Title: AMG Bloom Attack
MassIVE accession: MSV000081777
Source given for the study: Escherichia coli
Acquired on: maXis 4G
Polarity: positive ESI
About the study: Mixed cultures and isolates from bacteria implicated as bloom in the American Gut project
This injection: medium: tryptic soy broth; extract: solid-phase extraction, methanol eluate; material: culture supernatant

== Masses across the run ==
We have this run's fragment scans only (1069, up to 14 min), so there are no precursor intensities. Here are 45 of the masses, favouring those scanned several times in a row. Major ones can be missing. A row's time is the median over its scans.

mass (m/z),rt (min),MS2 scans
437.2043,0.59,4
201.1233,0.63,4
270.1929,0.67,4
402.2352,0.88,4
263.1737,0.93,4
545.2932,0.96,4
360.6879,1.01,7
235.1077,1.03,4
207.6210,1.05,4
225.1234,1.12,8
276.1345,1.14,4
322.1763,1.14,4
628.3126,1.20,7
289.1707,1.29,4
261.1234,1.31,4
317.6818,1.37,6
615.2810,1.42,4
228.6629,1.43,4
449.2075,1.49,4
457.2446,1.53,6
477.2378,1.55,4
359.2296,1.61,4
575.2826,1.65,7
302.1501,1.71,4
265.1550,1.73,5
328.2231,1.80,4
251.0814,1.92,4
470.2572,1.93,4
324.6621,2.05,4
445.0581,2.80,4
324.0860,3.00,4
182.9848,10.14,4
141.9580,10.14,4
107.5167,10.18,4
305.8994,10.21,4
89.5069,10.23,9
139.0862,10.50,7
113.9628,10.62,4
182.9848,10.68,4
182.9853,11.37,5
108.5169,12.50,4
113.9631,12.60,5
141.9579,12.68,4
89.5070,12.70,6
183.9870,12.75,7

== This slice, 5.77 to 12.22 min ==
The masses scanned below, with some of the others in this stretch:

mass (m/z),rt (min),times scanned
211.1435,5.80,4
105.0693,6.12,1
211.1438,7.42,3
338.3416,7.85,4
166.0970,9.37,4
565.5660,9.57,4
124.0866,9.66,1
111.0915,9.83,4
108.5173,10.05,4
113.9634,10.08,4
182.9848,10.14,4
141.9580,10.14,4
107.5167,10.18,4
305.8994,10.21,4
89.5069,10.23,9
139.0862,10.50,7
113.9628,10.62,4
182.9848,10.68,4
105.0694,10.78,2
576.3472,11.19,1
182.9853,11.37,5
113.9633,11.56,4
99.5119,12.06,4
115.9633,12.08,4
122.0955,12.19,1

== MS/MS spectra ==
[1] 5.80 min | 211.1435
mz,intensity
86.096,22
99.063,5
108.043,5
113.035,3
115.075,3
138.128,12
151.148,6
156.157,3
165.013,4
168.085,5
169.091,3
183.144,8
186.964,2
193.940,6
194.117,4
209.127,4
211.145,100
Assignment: The ion is C11H19N2O2+. Class: Carboxylic acids and derivatives.
Possible structures for C11H18N2O2 [M+H]+ (probability):
13% Cyclo(proline-leucine), CC(C)CC1NC(=O)C2CCCN2C1=O
87% other
Peaks:
86.096 = C5H12N+
108.043 = C6H6NO+
113.035 = C4H5N2O2+ loss of C7H14
115.075 = C6H11O2+ loss of C5H8N2
138.128 = C9H16N+ loss of C2H3NO2
194.117 = C11H16NO2+ loss of NH3
211.145 = C11H19N2O2+ precursor

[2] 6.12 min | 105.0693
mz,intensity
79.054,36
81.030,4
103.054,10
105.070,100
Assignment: The ion is C8H9+.
Peaks:
79.054 = C6H7+ loss of C2H2
105.070 = C8H9+ precursor

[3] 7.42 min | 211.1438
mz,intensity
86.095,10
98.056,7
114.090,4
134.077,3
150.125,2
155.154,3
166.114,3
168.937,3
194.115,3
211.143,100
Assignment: The ion is C11H19N2O2+.
Possible structures for C11H18N2O2 [M+H]+ (probability):
8% Cyclo(proline-leucine), CC(C)CC1NC(=O)C2CCCN2C1=O
7% CCCCC1NC(=O)C2CCCN2C1=O
85% other
Peaks:
86.095 = C5H12N+
114.090 = C6H12NO+ loss of C5H7NO
155.154 = C9H19N2+ loss of C2O2
194.115 = C11H16NO2+ loss of NH3
211.143 = C11H19N2O2+ precursor

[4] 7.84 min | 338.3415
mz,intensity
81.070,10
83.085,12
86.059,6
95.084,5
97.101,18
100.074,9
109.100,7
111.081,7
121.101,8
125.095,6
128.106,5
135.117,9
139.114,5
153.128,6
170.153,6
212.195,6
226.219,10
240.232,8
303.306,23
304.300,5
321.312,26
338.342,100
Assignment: Ion C22H44NO+, likely [M+H]+ of C22H43NO; structure open. Class: Fatty Acyls.
Peaks:
81.070 = C6H9+
83.085 = C6H11+
86.059 = C4H8NO+
95.084 = C7H11+
97.101 = C7H13+
100.074 = C5H10NO+
109.100 = C8H13+
111.081 = C7H11O+
121.101 = C9H13+
125.095 = C8H13O+
128.106 = C7H14NO+
135.117 = C10H15+
153.128 = C10H17O+
170.153 = C10H20NO+
240.232 = C15H30NO+ loss of C7H14
303.306 = C22H39+ loss of H2O + NH3
304.300 = C21H38N+
321.312 = C22H41O+ loss of NH3
338.342 = C22H44NO+ precursor

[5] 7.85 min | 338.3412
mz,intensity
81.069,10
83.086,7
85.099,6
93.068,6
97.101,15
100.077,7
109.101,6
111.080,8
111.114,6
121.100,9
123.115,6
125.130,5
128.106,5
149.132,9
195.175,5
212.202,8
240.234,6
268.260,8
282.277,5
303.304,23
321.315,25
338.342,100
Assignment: Ion C22H44NO+, likely [M+H]+ of C22H43NO; structure open. Class: Fatty Acyls.
Peaks:
81.069 = C6H9+
83.086 = C6H11+
93.068 = C7H9+
97.101 = C7H13+
100.077 = C5H10NO+
109.101 = C8H13+
111.080 = C7H11O+
121.100 = C9H13+
123.115 = C9H15+
128.106 = C7H14NO+
149.132 = C11H17+
195.175 = C13H23O+
212.202 = C13H26NO+
240.234 = C15H30NO+ loss of C7H14
268.260 = C17H34NO+ loss of C5H10
282.277 = C18H36NO+ loss of C4H8
303.304 = C22H39+ loss of H2O + NH3
321.315 = C22H41O+ loss of NH3
338.342 = C22H44NO+ precursor

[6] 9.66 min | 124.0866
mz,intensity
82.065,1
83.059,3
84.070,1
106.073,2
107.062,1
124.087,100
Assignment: The ion is C6H10N3+.
Peaks:
82.065 = C5H8N+ loss of CH2N2
83.059 = C4H7N2+ loss of C2H3N
107.062 = C6H7N2+ loss of NH3
124.087 = C6H10N3+ precursor

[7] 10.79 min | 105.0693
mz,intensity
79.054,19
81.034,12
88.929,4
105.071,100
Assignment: The ion is C8H9+.
Peaks:
79.054 = C6H7+ loss of C2H2
105.071 = C8H9+ precursor

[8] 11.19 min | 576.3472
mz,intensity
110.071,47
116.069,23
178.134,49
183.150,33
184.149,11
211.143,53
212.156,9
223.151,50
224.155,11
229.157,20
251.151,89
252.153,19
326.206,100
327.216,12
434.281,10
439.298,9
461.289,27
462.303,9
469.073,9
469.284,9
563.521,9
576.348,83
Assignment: Ion C28H46N7O6+, likely [M+H]+ of C28H45N7O6; structure open. Class: Polypeptides.
Possible structures for C28H45N7O6 [M+H]+ (probability):
13% CC(C)CC(NC(=O)C1CCCN1C(=O)C(CC(C)C)NC(=O)C(N)Cc1cnc[nH]1)C(=O)N1CCCC1C(=O)O
4% CCC(C)C(NC(=O)C1CCCN1C(=O)C(NC(=O)C(N)Cc1cnc[nH]1)C(C)CC)C(=O)N1CCCC1C(=O)O (in silico)
3% CCC(C)C(NC(=O)C(N)Cc1cnc[nH]1)C(=O)N1CCCC1C(=O)NC(CC(C)C)C(=O)N1CCCC1C(=O)O (in silico)
80% other
Peaks:
110.071 = C5H8N3+
178.134 = C10H16N3+
183.150 = C10H19N2O+
211.143 = C11H19N2O2+
229.157 = C16H21O+
469.284 = C26H37N4O4+
576.348 = C28H46N7O6+ precursor

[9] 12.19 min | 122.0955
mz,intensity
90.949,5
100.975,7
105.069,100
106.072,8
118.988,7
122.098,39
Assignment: The ion is C8H12N+.
Peaks:
105.069 = C8H9+ loss of NH3
122.098 = C8H12N+ precursor

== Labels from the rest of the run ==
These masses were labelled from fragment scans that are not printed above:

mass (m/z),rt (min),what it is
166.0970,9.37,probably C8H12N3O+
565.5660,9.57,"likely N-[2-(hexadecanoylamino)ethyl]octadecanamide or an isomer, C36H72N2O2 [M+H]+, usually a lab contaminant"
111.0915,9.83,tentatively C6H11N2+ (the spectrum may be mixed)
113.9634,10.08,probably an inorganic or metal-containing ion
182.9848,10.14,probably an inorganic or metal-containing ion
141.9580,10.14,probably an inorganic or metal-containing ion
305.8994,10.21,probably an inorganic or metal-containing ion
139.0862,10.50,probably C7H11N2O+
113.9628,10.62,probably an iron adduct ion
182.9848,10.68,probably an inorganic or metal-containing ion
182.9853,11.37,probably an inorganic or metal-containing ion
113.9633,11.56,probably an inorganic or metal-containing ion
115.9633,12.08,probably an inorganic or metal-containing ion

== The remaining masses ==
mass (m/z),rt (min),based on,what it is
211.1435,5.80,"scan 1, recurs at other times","C11H19N2O2+ (perhaps background, or a peak's tail)"
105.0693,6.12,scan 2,C8H9+
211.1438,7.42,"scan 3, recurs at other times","C11H19N2O2+ (perhaps background, or a peak's tail)"
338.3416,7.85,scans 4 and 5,probably C22H43NO [M+H]+
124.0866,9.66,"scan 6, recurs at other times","C6H10N3+ (perhaps background, or a peak's tail)"
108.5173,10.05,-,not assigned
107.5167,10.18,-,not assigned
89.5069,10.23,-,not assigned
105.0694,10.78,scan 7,C8H9+
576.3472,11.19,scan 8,probably C28H45N7O6 [M+H]+
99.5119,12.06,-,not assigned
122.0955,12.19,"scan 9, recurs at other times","C8H12N+ (perhaps background, or a peak's tail)"